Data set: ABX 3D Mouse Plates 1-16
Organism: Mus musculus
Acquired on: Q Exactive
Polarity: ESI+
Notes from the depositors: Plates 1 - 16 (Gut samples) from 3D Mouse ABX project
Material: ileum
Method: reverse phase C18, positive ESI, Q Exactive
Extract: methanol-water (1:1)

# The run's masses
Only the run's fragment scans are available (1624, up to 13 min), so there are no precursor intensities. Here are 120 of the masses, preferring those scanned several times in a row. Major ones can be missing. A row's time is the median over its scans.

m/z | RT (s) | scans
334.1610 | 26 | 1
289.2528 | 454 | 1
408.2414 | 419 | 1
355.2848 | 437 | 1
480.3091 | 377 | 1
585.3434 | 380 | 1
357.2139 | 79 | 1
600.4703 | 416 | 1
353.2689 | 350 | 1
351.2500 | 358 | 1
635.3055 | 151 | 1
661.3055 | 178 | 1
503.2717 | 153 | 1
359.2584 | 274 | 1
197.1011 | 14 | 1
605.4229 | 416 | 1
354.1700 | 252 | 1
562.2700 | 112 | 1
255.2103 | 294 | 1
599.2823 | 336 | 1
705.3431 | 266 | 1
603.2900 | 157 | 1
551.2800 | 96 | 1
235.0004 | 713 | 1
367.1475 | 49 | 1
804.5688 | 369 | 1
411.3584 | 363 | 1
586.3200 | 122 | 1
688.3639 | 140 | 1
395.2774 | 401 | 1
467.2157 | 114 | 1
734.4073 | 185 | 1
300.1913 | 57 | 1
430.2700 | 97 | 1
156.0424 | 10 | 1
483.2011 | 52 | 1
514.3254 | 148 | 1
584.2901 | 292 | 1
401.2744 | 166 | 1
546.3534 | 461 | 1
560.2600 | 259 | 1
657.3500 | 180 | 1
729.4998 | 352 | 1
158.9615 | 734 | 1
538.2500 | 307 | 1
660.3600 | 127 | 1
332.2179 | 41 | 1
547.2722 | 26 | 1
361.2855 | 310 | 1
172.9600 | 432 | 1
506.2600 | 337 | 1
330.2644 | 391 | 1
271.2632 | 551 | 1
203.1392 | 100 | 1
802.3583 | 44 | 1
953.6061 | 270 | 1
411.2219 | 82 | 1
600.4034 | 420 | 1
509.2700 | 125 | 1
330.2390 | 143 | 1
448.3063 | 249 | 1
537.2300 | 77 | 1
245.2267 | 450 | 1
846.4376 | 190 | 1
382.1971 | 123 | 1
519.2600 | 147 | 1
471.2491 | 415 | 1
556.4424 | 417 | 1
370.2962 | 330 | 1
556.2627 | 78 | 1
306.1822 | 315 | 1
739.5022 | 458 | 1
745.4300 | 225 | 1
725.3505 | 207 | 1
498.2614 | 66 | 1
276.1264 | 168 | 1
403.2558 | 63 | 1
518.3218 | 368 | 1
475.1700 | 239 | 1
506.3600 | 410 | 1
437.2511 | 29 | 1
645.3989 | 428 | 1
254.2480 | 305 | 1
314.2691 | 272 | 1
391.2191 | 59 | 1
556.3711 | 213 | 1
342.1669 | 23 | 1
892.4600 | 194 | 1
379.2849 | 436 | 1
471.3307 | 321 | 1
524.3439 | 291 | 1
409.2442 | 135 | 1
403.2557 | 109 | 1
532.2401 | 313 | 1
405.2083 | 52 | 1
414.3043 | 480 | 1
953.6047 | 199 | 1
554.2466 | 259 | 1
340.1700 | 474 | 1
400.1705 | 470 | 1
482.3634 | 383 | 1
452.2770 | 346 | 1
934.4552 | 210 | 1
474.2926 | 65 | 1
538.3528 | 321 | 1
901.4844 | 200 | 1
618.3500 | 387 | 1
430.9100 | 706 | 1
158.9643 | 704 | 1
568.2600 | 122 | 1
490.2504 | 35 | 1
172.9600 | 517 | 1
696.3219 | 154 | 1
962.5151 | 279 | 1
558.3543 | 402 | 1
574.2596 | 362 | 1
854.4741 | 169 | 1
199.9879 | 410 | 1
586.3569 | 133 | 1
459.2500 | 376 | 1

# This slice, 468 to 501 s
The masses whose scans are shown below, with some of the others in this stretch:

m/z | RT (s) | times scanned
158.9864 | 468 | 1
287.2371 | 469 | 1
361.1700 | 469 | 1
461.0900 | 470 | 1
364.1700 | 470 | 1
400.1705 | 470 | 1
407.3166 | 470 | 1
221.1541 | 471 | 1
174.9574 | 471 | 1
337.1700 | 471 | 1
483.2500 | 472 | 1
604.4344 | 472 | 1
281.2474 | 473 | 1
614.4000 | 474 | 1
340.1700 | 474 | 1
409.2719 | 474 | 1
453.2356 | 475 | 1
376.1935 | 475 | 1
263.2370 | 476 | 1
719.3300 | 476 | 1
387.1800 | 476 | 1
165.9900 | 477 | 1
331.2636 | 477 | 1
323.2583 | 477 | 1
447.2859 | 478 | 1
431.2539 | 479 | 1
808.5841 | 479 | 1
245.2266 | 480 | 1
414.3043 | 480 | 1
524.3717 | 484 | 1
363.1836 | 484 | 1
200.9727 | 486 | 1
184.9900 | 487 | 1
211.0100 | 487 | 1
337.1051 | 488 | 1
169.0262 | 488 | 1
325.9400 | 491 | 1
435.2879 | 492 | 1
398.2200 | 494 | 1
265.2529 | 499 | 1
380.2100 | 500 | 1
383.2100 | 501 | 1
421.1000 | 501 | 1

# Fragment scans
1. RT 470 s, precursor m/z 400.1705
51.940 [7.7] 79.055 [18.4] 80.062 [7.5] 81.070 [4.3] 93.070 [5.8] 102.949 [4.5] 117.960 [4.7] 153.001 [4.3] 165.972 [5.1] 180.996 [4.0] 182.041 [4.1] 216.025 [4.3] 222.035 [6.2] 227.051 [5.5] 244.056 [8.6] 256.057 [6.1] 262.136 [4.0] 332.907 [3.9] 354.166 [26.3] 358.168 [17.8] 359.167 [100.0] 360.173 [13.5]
Neutral losses: CH2O2 to 354.166. Low-mass fragments fit 93.070 C7H9+, 79.055 C6H7+. Tentative formulas, best first: C21H26N3O3S+ 0.12.

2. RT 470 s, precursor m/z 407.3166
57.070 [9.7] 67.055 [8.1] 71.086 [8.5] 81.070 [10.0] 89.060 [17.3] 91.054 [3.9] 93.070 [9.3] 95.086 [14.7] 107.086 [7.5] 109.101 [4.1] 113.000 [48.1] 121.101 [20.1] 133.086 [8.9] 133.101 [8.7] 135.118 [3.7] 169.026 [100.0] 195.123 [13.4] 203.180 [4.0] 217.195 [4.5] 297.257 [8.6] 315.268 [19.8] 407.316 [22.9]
Composition C25H43O4+; not identified further. Much of the strong signal is not assigned to this ion.

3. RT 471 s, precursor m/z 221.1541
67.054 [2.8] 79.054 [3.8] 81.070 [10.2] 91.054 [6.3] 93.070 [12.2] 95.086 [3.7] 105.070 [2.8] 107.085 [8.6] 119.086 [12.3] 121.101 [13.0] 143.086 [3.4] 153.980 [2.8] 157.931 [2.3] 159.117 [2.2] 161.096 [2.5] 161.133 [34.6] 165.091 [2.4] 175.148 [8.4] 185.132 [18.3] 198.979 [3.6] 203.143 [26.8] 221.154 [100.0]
Composition C14H21O2+; not identified further. Confidence 1.00.
Assigned peaks: m/z 221.154 C14H21O2+ precursor; m/z 203.143 C14H19O+ (loss of H2O); m/z 185.132 C14H17+ (loss of 2 H2O); m/z 175.148 C13H19+ (loss of CH2O2); m/z 165.091 C10H13O2+ (loss of C4H8); m/z 161.133 C12H17+ (loss of C2H4O2); m/z 161.096 C11H13O+ (loss of C3H8O); m/z 159.117 C12H15+ (loss of C2H6O2); m/z 143.086 C11H11+; m/z 121.101 C9H13+; m/z 119.086 C9H11+; m/z 107.085 C8H11+; m/z 105.070 C8H9+; m/z 95.086 C7H11+; m/z 93.070 C7H9+; m/z 91.054 C7H7+; m/z 81.070 C6H9+; m/z 79.054 C6H7+; m/z 67.054 C5H7+

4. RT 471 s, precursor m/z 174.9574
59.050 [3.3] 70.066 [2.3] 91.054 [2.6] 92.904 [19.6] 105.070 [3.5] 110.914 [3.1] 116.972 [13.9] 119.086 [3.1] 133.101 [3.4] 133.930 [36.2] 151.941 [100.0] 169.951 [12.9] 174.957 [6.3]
Likely inorganic or metal-containing ion. Confidence 0.80.

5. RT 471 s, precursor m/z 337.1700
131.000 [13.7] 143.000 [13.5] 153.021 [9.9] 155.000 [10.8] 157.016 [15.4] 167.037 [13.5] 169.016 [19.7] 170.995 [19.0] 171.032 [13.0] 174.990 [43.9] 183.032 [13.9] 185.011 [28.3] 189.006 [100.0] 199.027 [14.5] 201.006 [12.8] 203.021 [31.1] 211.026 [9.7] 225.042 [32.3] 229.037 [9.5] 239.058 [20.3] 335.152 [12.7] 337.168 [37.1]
Probably not a sample metabolite as such: nickel adduct ion, NiC15H35O2S+. Confidence 0.66.

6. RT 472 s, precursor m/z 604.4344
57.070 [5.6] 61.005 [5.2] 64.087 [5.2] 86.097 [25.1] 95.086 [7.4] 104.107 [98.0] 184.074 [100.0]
LPC 24:2, C32H62NO7P, [M+H]+; lysophosphatidylcholine by its class-specific fragments.
Assigned peaks: m/z 184.074 C5H15NO4P+; m/z 104.107 C5H14NO+; m/z 95.086 C7H11+; m/z 86.097 C5H12N+; m/z 57.070 C4H9+

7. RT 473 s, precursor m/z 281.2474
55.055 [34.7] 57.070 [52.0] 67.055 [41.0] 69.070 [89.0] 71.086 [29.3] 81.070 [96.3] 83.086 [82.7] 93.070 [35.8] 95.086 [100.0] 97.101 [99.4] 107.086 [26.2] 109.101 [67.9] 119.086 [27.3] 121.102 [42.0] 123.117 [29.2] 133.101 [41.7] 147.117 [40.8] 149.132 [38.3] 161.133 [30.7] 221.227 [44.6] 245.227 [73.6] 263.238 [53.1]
Composition C18H33O2+; not identified further. Confidence 1.00. Likely class: Fatty Acyls.
Assigned peaks: m/z 263.238 C18H31O+ (loss of H2O); m/z 245.227 C18H29+ (loss of 2 H2O); m/z 221.227 C16H29+ (loss of C2H4O2); m/z 149.132 C11H17+; m/z 147.117 C11H15+; m/z 133.101 C10H13+; m/z 123.117 C9H15+; m/z 121.102 C9H13+; m/z 119.086 C9H11+; m/z 109.101 C8H13+; m/z 107.086 C8H11+; m/z 97.101 C7H13+; m/z 95.086 C7H11+; m/z 93.070 C7H9+; m/z 83.086 C6H11+; m/z 81.070 C6H9+; m/z 71.086 C5H11+; m/z 69.070 C5H9+; m/z 67.055 C5H7+; m/z 57.070 C4H9+; m/z 55.055 C4H7+

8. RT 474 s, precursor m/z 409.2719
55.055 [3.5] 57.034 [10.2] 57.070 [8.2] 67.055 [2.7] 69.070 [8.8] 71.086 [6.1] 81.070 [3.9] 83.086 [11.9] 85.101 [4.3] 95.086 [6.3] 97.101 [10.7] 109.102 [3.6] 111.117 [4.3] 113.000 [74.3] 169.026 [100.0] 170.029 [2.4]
C20H42O6P+; most likely C20H41O6P as [M+H]+. No structure assigned. Confidence 0.90.
Ranked candidates for C20H41O6P [M+H]+: CCCCCCCCCCCCCCCC1OCC(COP(=O)(O)OC)O1 (in silico): 19%; other: 81%
Assigned peaks: m/z 169.026 C4H10O5P+; m/z 113.000 CH6O4P+; m/z 111.117 C8H15+; m/z 97.101 C7H13+; m/z 95.086 C7H11+; m/z 85.101 C6H13+; m/z 83.086 C6H11+; m/z 71.086 C5H11+; m/z 69.070 C5H9+; m/z 57.070 C4H9+; m/z 57.034 C3H5O+

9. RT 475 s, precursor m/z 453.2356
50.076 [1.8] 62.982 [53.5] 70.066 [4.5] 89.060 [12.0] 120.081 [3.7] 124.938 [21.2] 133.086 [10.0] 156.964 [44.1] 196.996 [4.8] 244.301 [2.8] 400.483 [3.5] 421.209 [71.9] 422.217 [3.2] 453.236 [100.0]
Comes out with scan 8, and together they fit one molecule, C20H41O6P, as [M+H]+ there and [M+2Na-H]+ here. From this scan alone: Neutral losses: CH4O to 421.209. Low-mass fragments fit 120.081 C8H10N+, 89.060 C4H9O2+, 70.066 C4H8N+. Commonly read as 89.060 (polyethylene glycol unit), though other structures fit.

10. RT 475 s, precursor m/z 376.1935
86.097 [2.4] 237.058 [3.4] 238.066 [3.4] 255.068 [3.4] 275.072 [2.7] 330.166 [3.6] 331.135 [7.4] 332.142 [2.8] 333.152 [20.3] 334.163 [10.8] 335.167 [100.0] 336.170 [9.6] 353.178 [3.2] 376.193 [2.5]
Tentative formulas, best first: C21H30NO3S+ 0.10.

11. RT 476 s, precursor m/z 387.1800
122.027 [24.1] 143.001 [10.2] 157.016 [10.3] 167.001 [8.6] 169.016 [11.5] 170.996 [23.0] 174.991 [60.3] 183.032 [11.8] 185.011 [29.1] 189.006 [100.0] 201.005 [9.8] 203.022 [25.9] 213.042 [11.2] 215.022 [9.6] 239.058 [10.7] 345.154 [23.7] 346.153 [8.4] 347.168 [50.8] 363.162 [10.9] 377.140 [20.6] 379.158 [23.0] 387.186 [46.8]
Likely metal adduct ion. Confidence 0.83.

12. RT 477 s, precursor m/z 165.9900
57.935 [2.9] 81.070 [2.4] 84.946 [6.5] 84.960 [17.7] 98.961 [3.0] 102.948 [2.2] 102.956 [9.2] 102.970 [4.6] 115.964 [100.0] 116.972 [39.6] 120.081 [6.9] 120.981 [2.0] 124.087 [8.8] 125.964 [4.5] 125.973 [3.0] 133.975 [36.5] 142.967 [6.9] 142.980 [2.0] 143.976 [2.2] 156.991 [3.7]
Likely inorganic or metal-containing ion. Confidence 0.80.

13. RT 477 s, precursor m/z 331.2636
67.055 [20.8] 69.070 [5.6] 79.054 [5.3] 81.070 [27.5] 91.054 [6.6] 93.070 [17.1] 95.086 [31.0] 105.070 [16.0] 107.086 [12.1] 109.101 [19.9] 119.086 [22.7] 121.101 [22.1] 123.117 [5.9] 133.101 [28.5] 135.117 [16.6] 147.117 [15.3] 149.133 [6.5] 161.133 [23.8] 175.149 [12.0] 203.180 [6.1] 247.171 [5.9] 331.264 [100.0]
A weak lead: FA 22:4;O, C22H36O3, [M+H-H2O]+. Confidence 0.82.
Assigned peaks: m/z 331.264 C22H35O2+ precursor; m/z 247.171 C16H23O2+ (loss of C6H12); m/z 203.180 C15H23+; m/z 175.149 C13H19+; m/z 161.133 C12H17+; m/z 149.133 C11H17+; m/z 147.117 C11H15+; m/z 135.117 C10H15+; m/z 133.101 C10H13+; m/z 123.117 C9H15+; m/z 121.101 C9H13+; m/z 119.086 C9H11+; m/z 109.101 C8H13+; m/z 107.086 C8H11+; m/z 105.070 C8H9+; m/z 95.086 C7H11+; m/z 93.070 C7H9+; m/z 91.054 C7H7+; m/z 81.070 C6H9+; m/z 79.054 C6H7+; m/z 69.070 C5H9+; m/z 67.055 C5H7+

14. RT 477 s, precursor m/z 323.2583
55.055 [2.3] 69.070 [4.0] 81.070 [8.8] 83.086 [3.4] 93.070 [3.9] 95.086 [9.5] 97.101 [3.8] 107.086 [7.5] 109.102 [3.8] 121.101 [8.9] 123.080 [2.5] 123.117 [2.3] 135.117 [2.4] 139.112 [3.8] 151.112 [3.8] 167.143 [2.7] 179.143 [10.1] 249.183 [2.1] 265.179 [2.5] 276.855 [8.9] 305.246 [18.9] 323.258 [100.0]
C20H35O3+; most likely C20H34O3 as [M+H]+. No structure assigned. Confidence 0.85. Likely class: Hydroxy acids and derivatives.
Ranked candidates for C20H34O3 [M+H]+: CCCc1oc(CCCCCCCCCCC(=O)O)c(C)c1C: 19%; CCCCCc1oc(CCCCCCCCC(=O)O)c(C)c1C: 10%; other: 71%
Assigned peaks: m/z 323.258 C20H35O3+ precursor; m/z 265.179 C16H25O3+ (loss of C4H10); m/z 179.143 C12H19O+; m/z 167.143 C11H19O+; m/z 151.112 C10H15O+; m/z 139.112 C9H15O+; m/z 135.117 C10H15+; m/z 123.117 C9H15+; m/z 123.080 C8H11O+; m/z 121.101 C9H13+; m/z 109.102 C8H13+; m/z 107.086 C8H11+; m/z 97.101 C7H13+; m/z 95.086 C7H11+; m/z 93.070 C7H9+; m/z 83.086 C6H11+; m/z 81.070 C6H9+; m/z 69.070 C5H9+; m/z 55.055 C4H7+

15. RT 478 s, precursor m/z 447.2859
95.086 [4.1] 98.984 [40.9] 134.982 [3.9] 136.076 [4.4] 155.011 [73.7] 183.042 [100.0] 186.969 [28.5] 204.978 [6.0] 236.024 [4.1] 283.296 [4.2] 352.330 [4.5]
Tentative formulas, best first: C21H45NaO6P+ 0.20.

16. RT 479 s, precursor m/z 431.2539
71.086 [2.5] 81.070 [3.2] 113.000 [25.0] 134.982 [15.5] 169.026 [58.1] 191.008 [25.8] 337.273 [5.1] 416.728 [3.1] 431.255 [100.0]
Comes out with scan 8, and together they fit one molecule, C20H41O6P, as [M+H]+ there and [M+Na]+ here. That would make the ion C20H41NaO6P+.
Ranked candidates for C20H41O6P [M+Na]+: CCCCCCCCCCCCCCCC1OCC(COP(=O)(O)OC)O1 (in silico): 13%; other: 87%
Assigned peaks: m/z 431.255 C20H41NaO6P+ precursor; m/z 337.273 C19H38NaO3+ (loss of CH3O3P); m/z 191.008 C4H9NaO5P+; m/z 134.982 CH5NaO4P+; m/z 81.070 C6H9+; m/z 71.086 C5H11+

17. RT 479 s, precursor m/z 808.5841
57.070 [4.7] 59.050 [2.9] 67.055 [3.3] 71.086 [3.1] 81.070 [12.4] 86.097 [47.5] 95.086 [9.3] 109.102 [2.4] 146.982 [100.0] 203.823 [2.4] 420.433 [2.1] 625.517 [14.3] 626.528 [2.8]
C44H84NNaO8P+; most likely C44H84NO8P as [M+Na]+. No structure assigned. Confidence 0.84. Likely class: Glycerophospholipids.
Assigned peaks: m/z 146.982 C2H5NaO4P+; m/z 95.086 C7H11+; m/z 86.097 C5H12N+; m/z 81.070 C6H9+; m/z 57.070 C4H9+

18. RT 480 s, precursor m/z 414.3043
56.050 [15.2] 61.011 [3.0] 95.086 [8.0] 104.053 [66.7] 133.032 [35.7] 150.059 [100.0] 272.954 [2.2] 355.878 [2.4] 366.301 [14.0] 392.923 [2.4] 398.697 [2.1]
Probably FA 18:1 amide of methionine, C23H43NO3S, as [M+H]+. Confidence 0.79.
Assigned peaks: m/z 366.301 C22H40NO3+ (loss of CH4S); m/z 150.059 C5H12NO2S+; m/z 133.032 C5H9O2S+; m/z 104.053 C4H10NS+; m/z 95.086 C7H11+; m/z 56.050 C3H6N+

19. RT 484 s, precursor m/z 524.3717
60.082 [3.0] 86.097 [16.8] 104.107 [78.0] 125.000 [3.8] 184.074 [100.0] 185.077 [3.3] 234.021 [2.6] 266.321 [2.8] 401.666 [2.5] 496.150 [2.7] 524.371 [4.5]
Lipid: LPC 18:0 (C26H54NO7P, [M+H]+). The spectrum gives chain length, not branching or attachment site.
Assigned peaks: m/z 524.371 C26H55NO7P+ precursor; m/z 184.074 C5H15NO4P+; m/z 104.107 C5H14NO+; m/z 86.097 C5H12N+

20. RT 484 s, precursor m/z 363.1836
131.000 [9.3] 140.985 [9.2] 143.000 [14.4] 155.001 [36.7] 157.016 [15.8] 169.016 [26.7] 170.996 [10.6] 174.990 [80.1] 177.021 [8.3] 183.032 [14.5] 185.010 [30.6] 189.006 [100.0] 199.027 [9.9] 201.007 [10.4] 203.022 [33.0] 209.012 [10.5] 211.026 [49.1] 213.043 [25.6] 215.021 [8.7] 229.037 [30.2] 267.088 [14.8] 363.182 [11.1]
Likely metal adduct ion. Confidence 0.92.

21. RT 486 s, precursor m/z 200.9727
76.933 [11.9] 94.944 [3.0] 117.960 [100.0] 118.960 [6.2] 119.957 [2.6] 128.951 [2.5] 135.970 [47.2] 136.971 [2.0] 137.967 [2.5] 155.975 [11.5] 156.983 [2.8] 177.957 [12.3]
Likely inorganic or metal-containing ion. Confidence 0.80.

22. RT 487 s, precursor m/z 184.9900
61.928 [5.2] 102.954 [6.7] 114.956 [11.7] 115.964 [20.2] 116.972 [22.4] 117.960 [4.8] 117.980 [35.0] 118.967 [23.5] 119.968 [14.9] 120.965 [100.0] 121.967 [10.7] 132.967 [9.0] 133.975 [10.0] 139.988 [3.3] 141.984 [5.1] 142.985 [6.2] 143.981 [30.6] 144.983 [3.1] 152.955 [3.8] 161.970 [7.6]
Likely inorganic or metal-containing ion. Confidence 0.80.

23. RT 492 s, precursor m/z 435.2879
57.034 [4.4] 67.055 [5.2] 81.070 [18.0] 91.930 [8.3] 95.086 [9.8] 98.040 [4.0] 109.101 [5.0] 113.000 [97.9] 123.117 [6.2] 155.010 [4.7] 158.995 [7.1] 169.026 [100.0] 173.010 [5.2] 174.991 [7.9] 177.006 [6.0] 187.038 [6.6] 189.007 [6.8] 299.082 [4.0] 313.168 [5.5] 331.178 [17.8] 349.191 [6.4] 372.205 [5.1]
C22H44O6P+; most likely C22H43O6P as [M+H]+. No structure assigned. Confidence 0.94.
Ranked candidates for C22H43O6P [M+H]+: CCCCCCCCC=CCCCCCCC=COCC(O)COP(=O)(O)OC (in silico): 15%; other: 85%
Assigned peaks: m/z 187.038 C4H12O6P+; m/z 169.026 C4H10O5P+; m/z 155.010 C3H8O5P+; m/z 123.117 C9H15+; m/z 113.000 CH6O4P+; m/z 109.101 C8H13+; m/z 95.086 C7H11+; m/z 81.070 C6H9+; m/z 67.055 C5H7+; m/z 57.034 C3H5O+

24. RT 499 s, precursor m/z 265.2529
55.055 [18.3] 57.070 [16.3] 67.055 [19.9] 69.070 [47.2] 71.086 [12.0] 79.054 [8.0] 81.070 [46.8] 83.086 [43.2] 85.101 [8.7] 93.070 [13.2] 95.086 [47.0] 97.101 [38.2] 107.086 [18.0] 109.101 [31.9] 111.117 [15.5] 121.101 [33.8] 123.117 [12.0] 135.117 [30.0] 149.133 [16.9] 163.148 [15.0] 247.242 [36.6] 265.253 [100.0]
[M+H-H2O]+ of FA 18:1, C18H34O2; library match, given at the level the spectrum supports. (fatty acid).
Assigned peaks: m/z 265.253 C18H33O+ precursor; m/z 247.242 C18H31+ (loss of H2O); m/z 163.148 C12H19+; m/z 149.133 C11H17+; m/z 135.117 C10H15+; m/z 123.117 C9H15+; m/z 121.101 C9H13+; m/z 111.117 C8H15+; m/z 109.101 C8H13+; m/z 107.086 C8H11+; m/z 97.101 C7H13+; m/z 95.086 C7H11+; m/z 93.070 C7H9+; m/z 85.101 C6H13+; m/z 83.086 C6H11+; m/z 81.070 C6H9+; m/z 79.054 C6H7+; m/z 71.086 C5H11+; m/z 69.070 C5H9+; m/z 67.055 C5H7+; m/z 57.070 C4H9+; m/z 55.055 C4H7+

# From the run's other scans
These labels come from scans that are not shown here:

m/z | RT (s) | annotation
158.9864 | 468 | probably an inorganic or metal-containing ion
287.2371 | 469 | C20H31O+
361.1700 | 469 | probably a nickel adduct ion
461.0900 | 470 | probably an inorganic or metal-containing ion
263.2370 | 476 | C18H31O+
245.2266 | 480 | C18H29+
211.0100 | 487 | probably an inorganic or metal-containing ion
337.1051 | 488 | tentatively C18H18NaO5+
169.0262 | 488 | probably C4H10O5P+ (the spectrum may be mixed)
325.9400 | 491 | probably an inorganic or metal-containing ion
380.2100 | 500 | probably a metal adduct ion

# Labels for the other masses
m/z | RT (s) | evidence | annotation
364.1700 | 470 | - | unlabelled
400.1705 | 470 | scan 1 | unlabelled
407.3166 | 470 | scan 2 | probably C25H43O4+ (the spectrum may be mixed)
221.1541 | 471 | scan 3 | C14H21O2+
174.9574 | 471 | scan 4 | probably an inorganic or metal-containing ion
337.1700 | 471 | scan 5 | probably a nickel adduct ion
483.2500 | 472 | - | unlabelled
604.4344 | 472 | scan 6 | LPC 24:2, C32H62NO7P [M+H]+
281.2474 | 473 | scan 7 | C18H33O2+
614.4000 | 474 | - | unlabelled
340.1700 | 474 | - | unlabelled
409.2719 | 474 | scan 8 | probably C20H41O6P [M+H]+
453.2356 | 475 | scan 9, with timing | probably [M+2Na-H]+ of the molecule that gives 409.2719 (C20H41O6P)
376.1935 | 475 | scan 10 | unlabelled
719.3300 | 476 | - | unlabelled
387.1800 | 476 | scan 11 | probably a metal adduct ion
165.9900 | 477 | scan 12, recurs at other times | probably an inorganic or metal-containing ion (perhaps background, or a peak's tail)
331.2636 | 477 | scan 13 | tentatively FA 22:4;O, C22H36O3 [M+H-H2O]+
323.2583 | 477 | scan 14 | probably C20H34O3 [M+H]+
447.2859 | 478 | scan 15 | unlabelled
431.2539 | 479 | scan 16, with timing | probably [M+Na]+ of the molecule that gives 409.2719 (C20H41O6P)
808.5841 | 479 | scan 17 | probably C44H84NO8P [M+Na]+
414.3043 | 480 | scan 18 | likely FA 18:1 amide of methionine, C23H43NO3S [M+H]+
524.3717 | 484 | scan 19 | LPC 18:0, C26H54NO7P [M+H]+
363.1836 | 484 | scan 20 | probably a metal adduct ion
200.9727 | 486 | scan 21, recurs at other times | probably an inorganic or metal-containing ion (perhaps background, or a peak's tail)
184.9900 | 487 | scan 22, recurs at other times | probably an inorganic or metal-containing ion (perhaps background, or a peak's tail)
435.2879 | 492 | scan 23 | probably C22H43O6P [M+H]+
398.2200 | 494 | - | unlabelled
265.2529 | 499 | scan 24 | putatively FA 18:1, C18H34O2 [M+H-H2O]+
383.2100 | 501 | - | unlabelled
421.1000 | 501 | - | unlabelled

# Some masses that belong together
- At 474 s, 3 masses probably come from one molecule, C20H41O6P: 409.2719 [M+H]+, 431.2539 [M+Na]+ and 453.2356 [M+2Na-H]+.